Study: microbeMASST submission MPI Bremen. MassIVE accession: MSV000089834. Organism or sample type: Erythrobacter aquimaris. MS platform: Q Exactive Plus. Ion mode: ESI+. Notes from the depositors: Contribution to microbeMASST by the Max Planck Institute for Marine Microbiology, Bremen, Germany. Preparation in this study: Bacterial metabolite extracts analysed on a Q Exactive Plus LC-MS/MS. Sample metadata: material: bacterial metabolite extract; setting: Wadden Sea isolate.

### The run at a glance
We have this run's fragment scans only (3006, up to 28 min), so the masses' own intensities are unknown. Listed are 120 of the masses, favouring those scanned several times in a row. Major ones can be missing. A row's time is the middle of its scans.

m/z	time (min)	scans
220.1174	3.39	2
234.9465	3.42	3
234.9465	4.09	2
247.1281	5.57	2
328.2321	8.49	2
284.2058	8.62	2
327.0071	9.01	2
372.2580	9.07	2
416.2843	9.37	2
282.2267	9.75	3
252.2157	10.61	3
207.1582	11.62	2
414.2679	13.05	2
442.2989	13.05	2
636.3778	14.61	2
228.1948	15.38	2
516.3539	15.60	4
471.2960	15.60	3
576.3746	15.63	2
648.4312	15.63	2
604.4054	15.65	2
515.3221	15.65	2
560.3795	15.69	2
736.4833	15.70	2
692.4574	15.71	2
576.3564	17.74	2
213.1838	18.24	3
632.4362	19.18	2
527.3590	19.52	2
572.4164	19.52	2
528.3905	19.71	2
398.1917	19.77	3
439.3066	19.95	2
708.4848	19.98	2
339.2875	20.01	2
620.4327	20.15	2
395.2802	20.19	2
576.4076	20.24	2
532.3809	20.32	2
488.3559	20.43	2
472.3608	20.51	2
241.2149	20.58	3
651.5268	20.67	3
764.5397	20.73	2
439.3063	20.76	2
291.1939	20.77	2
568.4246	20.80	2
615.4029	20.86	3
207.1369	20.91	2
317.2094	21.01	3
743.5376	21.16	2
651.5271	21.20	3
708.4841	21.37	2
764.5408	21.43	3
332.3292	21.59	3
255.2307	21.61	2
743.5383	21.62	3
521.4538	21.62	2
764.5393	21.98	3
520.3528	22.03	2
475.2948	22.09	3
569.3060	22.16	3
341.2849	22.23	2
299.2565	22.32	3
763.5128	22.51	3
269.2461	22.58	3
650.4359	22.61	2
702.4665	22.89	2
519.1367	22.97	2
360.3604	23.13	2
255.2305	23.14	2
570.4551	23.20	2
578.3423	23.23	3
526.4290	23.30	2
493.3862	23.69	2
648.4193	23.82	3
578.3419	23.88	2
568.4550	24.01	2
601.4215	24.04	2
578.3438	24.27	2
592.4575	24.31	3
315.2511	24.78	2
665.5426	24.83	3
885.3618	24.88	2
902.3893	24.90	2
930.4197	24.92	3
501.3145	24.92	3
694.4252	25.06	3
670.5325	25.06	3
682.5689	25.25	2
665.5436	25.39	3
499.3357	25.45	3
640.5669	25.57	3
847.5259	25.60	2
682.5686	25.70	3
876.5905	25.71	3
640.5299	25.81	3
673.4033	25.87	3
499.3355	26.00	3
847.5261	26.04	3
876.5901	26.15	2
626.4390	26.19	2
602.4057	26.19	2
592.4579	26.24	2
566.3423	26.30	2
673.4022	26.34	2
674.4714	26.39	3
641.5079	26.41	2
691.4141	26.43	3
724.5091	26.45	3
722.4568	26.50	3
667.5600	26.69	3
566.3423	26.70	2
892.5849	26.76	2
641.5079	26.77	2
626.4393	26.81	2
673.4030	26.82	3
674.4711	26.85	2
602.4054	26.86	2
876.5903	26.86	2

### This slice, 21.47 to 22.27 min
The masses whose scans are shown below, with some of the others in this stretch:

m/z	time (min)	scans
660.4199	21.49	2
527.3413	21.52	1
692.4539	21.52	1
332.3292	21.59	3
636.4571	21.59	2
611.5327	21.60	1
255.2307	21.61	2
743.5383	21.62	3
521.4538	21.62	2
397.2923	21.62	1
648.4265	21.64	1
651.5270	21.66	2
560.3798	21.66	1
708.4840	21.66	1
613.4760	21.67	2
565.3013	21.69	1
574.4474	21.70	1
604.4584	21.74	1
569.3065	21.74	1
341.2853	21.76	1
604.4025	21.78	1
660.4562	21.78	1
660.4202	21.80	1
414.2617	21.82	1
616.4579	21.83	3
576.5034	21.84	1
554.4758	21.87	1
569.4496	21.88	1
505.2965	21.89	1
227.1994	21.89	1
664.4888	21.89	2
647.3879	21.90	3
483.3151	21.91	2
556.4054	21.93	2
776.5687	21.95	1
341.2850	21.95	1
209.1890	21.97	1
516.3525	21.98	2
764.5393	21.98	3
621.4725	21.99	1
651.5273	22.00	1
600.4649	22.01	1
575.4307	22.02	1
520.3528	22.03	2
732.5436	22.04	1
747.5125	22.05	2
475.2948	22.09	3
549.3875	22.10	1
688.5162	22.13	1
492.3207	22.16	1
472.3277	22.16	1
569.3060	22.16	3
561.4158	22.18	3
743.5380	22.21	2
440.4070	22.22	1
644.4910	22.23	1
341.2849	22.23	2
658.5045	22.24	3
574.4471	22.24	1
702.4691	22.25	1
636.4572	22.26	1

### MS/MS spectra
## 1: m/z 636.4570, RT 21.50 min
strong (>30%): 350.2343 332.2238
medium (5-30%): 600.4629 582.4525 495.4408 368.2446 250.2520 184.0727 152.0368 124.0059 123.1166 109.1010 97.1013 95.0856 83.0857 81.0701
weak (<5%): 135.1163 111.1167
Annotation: The ion is C33H67NO8P+. This scan alone may not settle the call.

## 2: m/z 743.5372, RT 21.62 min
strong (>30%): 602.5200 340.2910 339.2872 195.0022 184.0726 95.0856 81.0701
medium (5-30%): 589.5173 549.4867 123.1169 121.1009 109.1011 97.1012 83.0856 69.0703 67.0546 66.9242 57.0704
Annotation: The ion is C41H77NO8P+. Class: Glycerophospholipids. The selected precursor is its M+1 isotope peak.

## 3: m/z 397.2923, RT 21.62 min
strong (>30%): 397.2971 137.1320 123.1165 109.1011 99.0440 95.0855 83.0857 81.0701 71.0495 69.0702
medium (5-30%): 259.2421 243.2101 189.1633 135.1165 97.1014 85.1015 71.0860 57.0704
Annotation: Tentative composition C23H41O5+.
Peak assignments:
- 57.0704: C4H9+
- 69.0702: C5H9+
- 71.0495: C4H7O+
- 71.0860: C5H11+
- 81.0701: C6H9+
- 83.0857: C6H11+
- 85.1015: C6H13+
- 95.0855: C7H11+
- 97.1014: C7H13+
- 99.0440: C5H7O2+
- 109.1011: C8H13+
- 123.1165: C9H15+
- 135.1165: C10H15+
- 137.1320: C10H17+
- 189.1633: C14H21+
- 259.2421: C19H31+
- 397.2971: precursor

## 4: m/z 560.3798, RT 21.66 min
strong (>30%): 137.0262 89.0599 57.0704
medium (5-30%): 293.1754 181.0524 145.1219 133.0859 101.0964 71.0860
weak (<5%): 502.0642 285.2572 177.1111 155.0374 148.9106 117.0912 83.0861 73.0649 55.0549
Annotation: C26H58NO9S+; most likely C26H54O9S as [M+NH4]+. No structure assigned.
Peak assignments:
- 57.0704: C4H9+
- 71.0860: C5H11+
- 73.0649: C4H9O+
- 83.0861: C6H11+
- 89.0599: C4H9O2+
- 101.0964: C6H13O+
- 117.0912: C6H13O2+
- 133.0859: C6H13O3+
- 137.0262: C4H9O3S+
- 145.1219: C8H17O2+
- 155.0374: C4H11O4S+
- 181.0524: C6H13O4S+
- 293.1754: C17H25O4+

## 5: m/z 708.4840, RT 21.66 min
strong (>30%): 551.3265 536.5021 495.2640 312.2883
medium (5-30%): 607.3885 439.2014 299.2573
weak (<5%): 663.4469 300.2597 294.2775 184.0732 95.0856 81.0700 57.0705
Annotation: Tentative composition C37H72O10P+. The selected precursor is its M+1 isotope peak.

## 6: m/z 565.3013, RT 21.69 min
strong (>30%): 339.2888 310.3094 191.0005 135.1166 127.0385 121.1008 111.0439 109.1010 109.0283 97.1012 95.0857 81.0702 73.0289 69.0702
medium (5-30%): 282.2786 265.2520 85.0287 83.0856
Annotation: Low-mass fragments fit 135.1166 C10H15+, 127.0385 C6H7O3+, 121.1008 C9H13+, 111.0439 C6H7O2+, 109.1010 C8H13+, 109.0283 C6H5O2+, 97.1012 C7H13+, 95.0857 C7H11+, 85.0287 C4H5O2+, 83.0856 C6H11+, 81.0702 C6H9+, 73.0289 C3H5O2+, 69.0702 C5H9+.

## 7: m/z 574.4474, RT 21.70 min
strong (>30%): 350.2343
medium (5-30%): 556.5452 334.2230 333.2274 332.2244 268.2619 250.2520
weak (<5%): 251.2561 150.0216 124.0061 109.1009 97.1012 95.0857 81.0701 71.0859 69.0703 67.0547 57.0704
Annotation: C32H64NO5S+; most likely C32H63NO5S as [M+H]+. No structure assigned. Class: Fatty Acyls.
Peak assignments:
- 69.0703: C5H9+
- 124.0061: C2H6NO3S+
- 250.2520: C17H32N+
- 268.2619: C17H34NO+
- 332.2244: C17H34NO3S+
- 350.2343: C17H36NO4S+
Candidates for C32H63NO5S [M+H]+, with the chance of each:
- CCCCCCCCCCCCC=CC(O)C(CS(=O)(=O)O)NC(=O)CCCCCCCCCCCCCC (7%)
- CC(C)CCCCCCCCCC=CC(O)C(CS(=O)(=O)O)NC(=O)CCCCCCCCCCCC(C)C (in silico) (3%)
- not listed (90%)

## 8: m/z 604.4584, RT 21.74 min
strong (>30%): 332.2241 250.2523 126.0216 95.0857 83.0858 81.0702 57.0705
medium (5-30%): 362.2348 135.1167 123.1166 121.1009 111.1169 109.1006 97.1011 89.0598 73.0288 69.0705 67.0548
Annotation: C33H66NO6S+; most likely C33H65NO6S as [M+H]+. No structure assigned.
Peak assignments:
- 57.0705: C4H9+
- 67.0548: C5H7+
- 69.0705: C5H9+
- 73.0288: C3H5O2+
- 81.0702: C6H9+
- 83.0858: C6H11+
- 95.0857: C7H11+
- 97.1011: C7H13+
- 109.1006: C8H13+
- 111.1169: C8H15+
- 121.1009: C9H13+
- 123.1166: C9H15+
- 126.0216: C2H8NO3S+
- 135.1167: C10H15+
- 250.2523: C17H32N+
- 332.2241: C17H34NO3S+
- 362.2348: C18H36NO4S+
Candidates for C33H65NO6S [M+H]+, with the chance of each:
- CC(C)CCCCCCCCCC=CC(O)C(CS(=O)(=O)O)NC(=O)C(O)CCCCCCCCCCCC(C)C (in silico) (16%)
- not listed (84%)

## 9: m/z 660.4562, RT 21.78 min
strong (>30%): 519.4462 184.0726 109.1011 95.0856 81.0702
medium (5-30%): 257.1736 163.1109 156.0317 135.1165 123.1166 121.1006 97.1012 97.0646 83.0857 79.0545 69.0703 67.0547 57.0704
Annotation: The ion is C35H67NO8P+. Class: Glycerophospholipids.
Peak assignments:
- 57.0704: C4H9+
- 67.0547: C5H7+
- 69.0703: C5H9+
- 79.0545: C6H7+
- 81.0702: C6H9+
- 83.0857: C6H11+
- 95.0856: C7H11+
- 97.0646: C6H9O+
- 97.1012: C7H13+
- 109.1011: C8H13+
- 121.1006: C9H13+
- 123.1166: C9H15+
- 135.1165: C10H15+
- 163.1109: C11H15O+
- 184.0726: C5H15NO4P+
- 257.1736: C14H25O4+

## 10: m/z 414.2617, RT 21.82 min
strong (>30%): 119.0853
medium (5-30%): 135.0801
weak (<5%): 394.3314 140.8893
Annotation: Tentative composition C25H36NO4+.
Peak assignments:
- 119.0853: C9H11+
- 135.0801: C9H11O+

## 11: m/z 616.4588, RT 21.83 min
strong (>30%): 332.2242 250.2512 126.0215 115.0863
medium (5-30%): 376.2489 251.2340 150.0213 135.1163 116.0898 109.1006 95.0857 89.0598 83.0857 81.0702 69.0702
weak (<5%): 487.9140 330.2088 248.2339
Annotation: Tentative composition C34H66NO6S+.
Peak assignments:
- 69.0702: C5H9+
- 81.0702: C6H9+
- 83.0857: C6H11+
- 95.0857: C7H11+
- 109.1006: C8H13+
- 126.0215: C2H8NO3S+
- 135.1163: C10H15+
- 150.0213: C4H8NO3S+
- 330.2088: C17H32NO3S+
- 332.2242: C17H34NO3S+
Candidates for C34H65NO6S [M+H]+, with the chance of each:
- CC(C)CCCCCCCCCC=CC(O)C(CS(=O)(=O)O)NC(=O)CC(=O)CCCCCCCCCCCC(C)C (in silico) (13%)
- not listed (87%)

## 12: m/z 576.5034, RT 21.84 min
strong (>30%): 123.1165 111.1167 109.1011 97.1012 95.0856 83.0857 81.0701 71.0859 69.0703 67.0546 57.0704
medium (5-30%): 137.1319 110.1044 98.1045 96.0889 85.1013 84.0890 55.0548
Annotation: Low-mass fragments fit 137.1319 C10H17+, 123.1165 C9H15+, 111.1167 C8H15+, 109.1011 C8H13+, 97.1012 C7H13+, 95.0856 C7H11+, 85.1013 C6H13+, 83.0857 C6H11+, 81.0701 C6H9+, 71.0859 C5H11+, 69.0703 C5H9+, 67.0546 C5H7+, 57.0704 C4H9+, 55.0548 C4H7+.

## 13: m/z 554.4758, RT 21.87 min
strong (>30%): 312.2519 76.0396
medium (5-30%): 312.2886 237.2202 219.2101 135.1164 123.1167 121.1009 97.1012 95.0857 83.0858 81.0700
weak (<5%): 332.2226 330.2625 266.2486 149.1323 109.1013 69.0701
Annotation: [M+H]+ of C33H63NO5; a weak lead is CC(C)CCCCCCCCCCCC(=O)OC(CCCCCCCCCCC(C)C)CC(=O)NCC(=O)O or something close to it. Class: Carboxylic acids and derivatives.
Peak assignments:
- 69.0701: C5H9+
- 76.0396: C2H6NO2+
- 81.0700: C6H9+
- 83.0858: C6H11+
- 95.0857: C7H11+
- 97.1012: C7H13+
- 109.1013: C8H13+
- 121.1009: C9H13+
- 123.1167: C9H15+
- 135.1164: C10H15+
- 149.1323: C11H17+
- 219.2101: C16H27+
- 237.2202: C16H29O+
- 312.2519: C18H34NO3+
- 312.2886: C19H38NO2+
Candidates for C33H63NO5 [M+H]+, with the chance of each:
- CC(C)CCCCCCCCCCCC(=O)OC(CCCCCCCCCCC(C)C)CC(=O)NCC(=O)O (9%)
- Topostin B-553, CCCCCCCCCCCCCC(CC(=O)NCC(=O)O)OC(=O)CCCCCCCCCCCC(C)C (9%)
- not listed (82%)

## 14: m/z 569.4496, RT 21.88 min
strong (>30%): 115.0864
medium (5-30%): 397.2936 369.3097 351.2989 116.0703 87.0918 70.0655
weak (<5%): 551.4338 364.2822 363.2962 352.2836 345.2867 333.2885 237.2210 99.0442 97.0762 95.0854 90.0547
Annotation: C32H61N2O6+; most likely C32H60N2O6 as [M+H]+. No structure assigned. Class: Carboxylic acids and derivatives.
Peak assignments:
- 70.0655: C4H8N+
- 87.0918: C4H11N2+
- 115.0864: C5H11N2O+
- 116.0703: C5H10NO2+
- 351.2989: C21H39N2O2+
- 352.2836: C21H38NO3+
- 369.3097: C21H41N2O3+
- 397.2936: C23H41O5+

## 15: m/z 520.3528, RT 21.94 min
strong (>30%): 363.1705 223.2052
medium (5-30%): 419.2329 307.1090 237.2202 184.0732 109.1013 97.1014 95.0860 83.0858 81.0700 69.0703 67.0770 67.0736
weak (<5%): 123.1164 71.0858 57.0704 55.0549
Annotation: [M+NH4]+ of C30H47O4P; best candidate, uncertain: bis(2,4-ditert-butylphenyl) ethyl phosphate, CCOP(=O)(Oc1ccc(C(C)(C)C)cc1C(C)(C)C)Oc1ccc(C(C)(C)C)cc1C(C)(C)C. This scan alone may not settle the call.
Peak assignments:
- 57.0704: C4H9+
- 69.0703: C5H9+
- 71.0858: C5H11+
- 81.0700: C6H9+
- 83.0858: C6H11+
- 95.0860: C7H11+
- 97.1014: C7H13+
- 109.1013: C8H13+
- 184.0732: C5H15NO4P+
- 223.2052: C15H27O+
- 237.2202: C16H29O+
- 307.1090: C16H20O4P+
- 363.1705: C20H28O4P+
- 419.2329: C24H36O4P+
Candidates for C30H47O4P [M+NH4]+, with the chance of each:
- bis(2,4-ditert-butylphenyl) ethyl phosphate, CCOP(=O)(Oc1ccc(C(C)(C)C)cc1C(C)(C)C)Oc1ccc(C(C)(C)C)cc1C(C)(C)C (53%)
- not listed (47%)

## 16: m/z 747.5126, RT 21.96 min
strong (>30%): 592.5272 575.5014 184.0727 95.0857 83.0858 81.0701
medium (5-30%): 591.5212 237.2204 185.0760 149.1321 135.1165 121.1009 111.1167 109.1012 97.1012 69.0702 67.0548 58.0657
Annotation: Tentative formulas, best first: C42H71N2O9+, score 0.09. Low-mass fragments fit 149.1321 C11H17+, 135.1165 C10H15+, 121.1009 C9H13+, 111.1167 C8H15+, 109.1012 C8H13+, 97.1012 C7H13+, 95.0857 C7H11+, 83.0858 C6H11+, 81.0701 C6H9+, 69.0702 C5H9+, 67.0548 C5H7+, 58.0657 C3H8N+.

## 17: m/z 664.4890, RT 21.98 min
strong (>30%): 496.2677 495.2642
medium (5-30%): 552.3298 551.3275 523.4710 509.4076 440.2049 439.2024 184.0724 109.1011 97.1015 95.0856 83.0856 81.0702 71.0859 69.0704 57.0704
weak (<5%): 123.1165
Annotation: The ion is C35H71NO8P+. Much of the strong signal is not assigned to this ion.

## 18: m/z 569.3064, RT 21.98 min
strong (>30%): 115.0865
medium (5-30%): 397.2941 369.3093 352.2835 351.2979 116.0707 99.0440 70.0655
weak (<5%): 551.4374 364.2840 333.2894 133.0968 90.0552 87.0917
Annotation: Low-mass fragments fit 116.0707 C5H10NO2+, 115.0865 C5H11N2O+, 99.0440 C5H7O2+, 70.0655 C4H8N+.

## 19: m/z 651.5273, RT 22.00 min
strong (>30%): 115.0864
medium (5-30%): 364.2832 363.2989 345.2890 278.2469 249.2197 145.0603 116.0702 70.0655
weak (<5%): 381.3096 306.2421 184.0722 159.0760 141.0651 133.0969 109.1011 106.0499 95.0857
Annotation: Tentative composition C38H71N2O6+. This ion alone may not settle the call.
Peak assignments:
- 70.0655: C4H8N+
- 109.1011: C8H13+
- 115.0864: C5H11N2O+
- 116.0702: C5H10NO2+
- 133.0969: C5H13N2O2+
- 145.0603: C5H9N2O3+
- 249.2197: C17H29O+
- 278.2469: C18H32NO+
- 345.2890: C22H37N2O+
- 363.2989: C22H39N2O2+
- 364.2832: C22H38NO3+
- 381.3096: C22H41N2O3+

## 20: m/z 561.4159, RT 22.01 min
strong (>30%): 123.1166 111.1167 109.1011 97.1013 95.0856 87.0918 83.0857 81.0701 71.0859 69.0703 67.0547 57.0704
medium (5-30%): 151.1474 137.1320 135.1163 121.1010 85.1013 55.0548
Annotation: Tentative composition C31H61O6S+. This ion alone may not settle the call.
Peak assignments:
- 55.0548: C4H7+
- 57.0704: C4H9+
- 67.0547: C5H7+
- 69.0703: C5H9+
- 71.0859: C5H11+
- 81.0701: C6H9+
- 83.0857: C6H11+
- 85.1013: C6H13+
- 95.0856: C7H11+
- 97.1013: C7H13+
- 109.1011: C8H13+
- 111.1167: C8H15+
- 121.1010: C9H13+
- 123.1166: C9H15+
- 135.1163: C10H15+
- 137.1320: C10H17+
- 151.1474: C11H19+

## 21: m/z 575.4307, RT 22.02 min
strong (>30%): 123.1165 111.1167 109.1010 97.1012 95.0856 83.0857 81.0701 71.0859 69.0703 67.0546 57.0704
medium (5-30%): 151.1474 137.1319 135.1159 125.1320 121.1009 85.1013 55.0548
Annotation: Tentative composition C32H63O6S+. This ion alone may not settle the call.
Peak assignments:
- 55.0548: C4H7+
- 57.0704: C4H9+
- 67.0546: C5H7+
- 69.0703: C5H9+
- 71.0859: C5H11+
- 81.0701: C6H9+
- 83.0857: C6H11+
- 85.1013: C6H13+
- 95.0856: C7H11+
- 97.1012: C7H13+
- 109.1010: C8H13+
- 111.1167: C8H15+
- 121.1009: C9H13+
- 123.1165: C9H15+
- 125.1320: C9H17+
- 135.1159: C10H15+
- 137.1319: C10H17+
- 151.1474: C11H19+

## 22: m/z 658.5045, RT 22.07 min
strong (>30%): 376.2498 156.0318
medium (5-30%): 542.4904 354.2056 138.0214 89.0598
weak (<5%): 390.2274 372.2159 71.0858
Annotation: Tentative composition C36H69N2O8+. The selected precursor is its M+1 isotope peak.

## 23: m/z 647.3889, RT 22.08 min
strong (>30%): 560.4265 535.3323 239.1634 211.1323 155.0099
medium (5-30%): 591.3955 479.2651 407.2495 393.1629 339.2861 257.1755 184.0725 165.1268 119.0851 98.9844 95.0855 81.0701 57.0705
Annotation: Low-mass fragments fit 119.0851 C9H11+, 95.0855 C7H11+, 81.0701 C6H9+.

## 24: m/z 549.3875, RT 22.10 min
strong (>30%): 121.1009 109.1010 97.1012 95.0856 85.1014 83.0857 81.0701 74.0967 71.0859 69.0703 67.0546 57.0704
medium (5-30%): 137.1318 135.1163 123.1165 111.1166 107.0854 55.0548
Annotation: Tentative composition C31H53N2O6+. This ion alone may not settle the call.
Peak assignments:
- 55.0548: C4H7+
- 57.0704: C4H9+
- 67.0546: C5H7+
- 69.0703: C5H9+
- 71.0859: C5H11+
- 74.0967: C4H12N+
- 81.0701: C6H9+
- 83.0857: C6H11+
- 85.1014: C6H13+
- 95.0856: C7H11+
- 97.1012: C7H13+
- 107.0854: C8H11+
- 109.1010: C8H13+
- 111.1166: C8H15+
- 121.1009: C9H13+
- 123.1165: C9H15+
- 135.1163: C10H15+
- 137.1318: C10H17+

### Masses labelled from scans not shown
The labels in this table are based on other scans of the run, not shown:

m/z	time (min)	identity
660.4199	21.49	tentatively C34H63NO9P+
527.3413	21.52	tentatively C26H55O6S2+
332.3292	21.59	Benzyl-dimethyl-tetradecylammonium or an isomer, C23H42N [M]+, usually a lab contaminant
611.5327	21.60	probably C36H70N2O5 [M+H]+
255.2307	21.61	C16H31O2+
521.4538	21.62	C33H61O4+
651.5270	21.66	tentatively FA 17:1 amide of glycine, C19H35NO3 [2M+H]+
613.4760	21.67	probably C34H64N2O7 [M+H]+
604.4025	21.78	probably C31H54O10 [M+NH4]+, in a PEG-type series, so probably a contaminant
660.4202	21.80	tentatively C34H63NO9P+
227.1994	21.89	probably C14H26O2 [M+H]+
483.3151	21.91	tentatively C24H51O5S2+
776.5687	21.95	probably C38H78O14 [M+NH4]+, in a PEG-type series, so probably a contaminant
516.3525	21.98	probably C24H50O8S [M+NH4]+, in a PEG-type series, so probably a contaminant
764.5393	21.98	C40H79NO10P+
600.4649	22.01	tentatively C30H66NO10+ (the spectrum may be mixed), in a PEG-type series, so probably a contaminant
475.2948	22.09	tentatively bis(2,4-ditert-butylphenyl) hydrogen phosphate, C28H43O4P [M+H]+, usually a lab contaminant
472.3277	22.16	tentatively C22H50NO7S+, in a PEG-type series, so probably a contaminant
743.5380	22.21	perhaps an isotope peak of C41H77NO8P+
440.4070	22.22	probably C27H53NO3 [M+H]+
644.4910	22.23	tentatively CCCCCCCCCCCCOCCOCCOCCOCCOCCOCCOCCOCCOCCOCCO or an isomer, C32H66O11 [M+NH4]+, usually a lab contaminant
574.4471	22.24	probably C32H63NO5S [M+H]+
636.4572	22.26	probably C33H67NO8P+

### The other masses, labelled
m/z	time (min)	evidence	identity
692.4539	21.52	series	probably a PEG-type polymer or detergent, one of a series with steps of C2H4O
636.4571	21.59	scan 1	probably C33H67NO8P+
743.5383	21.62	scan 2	perhaps an isotope peak of C41H77NO8P+
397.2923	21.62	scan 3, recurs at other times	tentatively C23H41O5+ (perhaps background, or a peak's tail)
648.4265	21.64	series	probably a PEG-type polymer or detergent, one of a series with steps of C2H4O
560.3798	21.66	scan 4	probably C26H54O9S [M+NH4]+, in a PEG-type series, so probably a contaminant
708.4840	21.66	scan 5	perhaps an isotope peak of C37H72O10P+
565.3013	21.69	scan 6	unlabelled
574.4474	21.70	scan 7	probably C32H63NO5S [M+H]+
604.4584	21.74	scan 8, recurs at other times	probably C33H65NO6S [M+H]+ (perhaps background, or a peak's tail)
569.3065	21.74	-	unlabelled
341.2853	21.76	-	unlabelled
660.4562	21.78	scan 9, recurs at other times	C35H67NO8P+ (perhaps background, or a peak's tail)
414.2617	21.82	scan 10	tentatively C25H36NO4+
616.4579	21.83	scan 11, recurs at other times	tentatively C34H66NO6S+ (perhaps background, or a peak's tail)
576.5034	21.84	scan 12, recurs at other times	unlabelled (perhaps background, or a peak's tail)
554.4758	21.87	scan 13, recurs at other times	tentatively CC(C)CCCCCCCCCCCC(=O)OC(CCCCCCCCCCC(C)C)CC(=O)NCC(=O)O or an isomer, C33H63NO5 [M+H]+ (perhaps background, or a peak's tail)
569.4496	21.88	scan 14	probably C32H60N2O6 [M+H]+
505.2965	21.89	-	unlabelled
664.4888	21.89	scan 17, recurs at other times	probably C35H71NO8P+ (the spectrum may be mixed) (perhaps background, or a peak's tail)
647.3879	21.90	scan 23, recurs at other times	unlabelled (perhaps background, or a peak's tail)
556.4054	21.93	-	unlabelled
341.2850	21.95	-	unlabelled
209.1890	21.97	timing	probably [M+H-H2O]+ of the molecule that gives 227.1994 (C14H26O2)
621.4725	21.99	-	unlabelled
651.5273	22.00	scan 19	tentatively C38H71N2O6+
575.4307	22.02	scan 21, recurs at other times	tentatively C32H63O6S+ (perhaps background, or a peak's tail)
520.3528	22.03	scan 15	tentatively bis(2,4-ditert-butylphenyl) ethyl phosphate, C30H47O4P [M+NH4]+, usually a lab contaminant
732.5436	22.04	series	probably a PEG-type polymer or detergent, one of a series with steps of C2H4O
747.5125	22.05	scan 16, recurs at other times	unlabelled (perhaps background, or a peak's tail)
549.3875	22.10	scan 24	tentatively C31H53N2O6+
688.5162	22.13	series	probably a PEG-type polymer or detergent, one of a series with steps of C2H4O
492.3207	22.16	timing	probably [M+NH4]+ of the molecule that gives 475.2948 (C28H43O4P), usually a lab contaminant
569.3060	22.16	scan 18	unlabelled
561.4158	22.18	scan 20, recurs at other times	tentatively C31H61O6S+ (perhaps background, or a peak's tail)
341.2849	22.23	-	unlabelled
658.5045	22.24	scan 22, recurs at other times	perhaps an isotope peak of C36H69N2O8+ (perhaps background, or a peak's tail)
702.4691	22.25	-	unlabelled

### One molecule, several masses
- At 21.89 min, 2 masses probably come from one molecule, C14H26O2: 227.1994 [M+H]+ and 209.1890 [M+H-H2O]+.
- At 22.09 min, 2 masses probably come from one molecule, tentatively bis(2,4-ditert-butylphenyl) hydrogen phosphate (C28H43O4P), usually a lab contaminant: 475.2948 [M+H]+ and 492.3207 [M+NH4]+.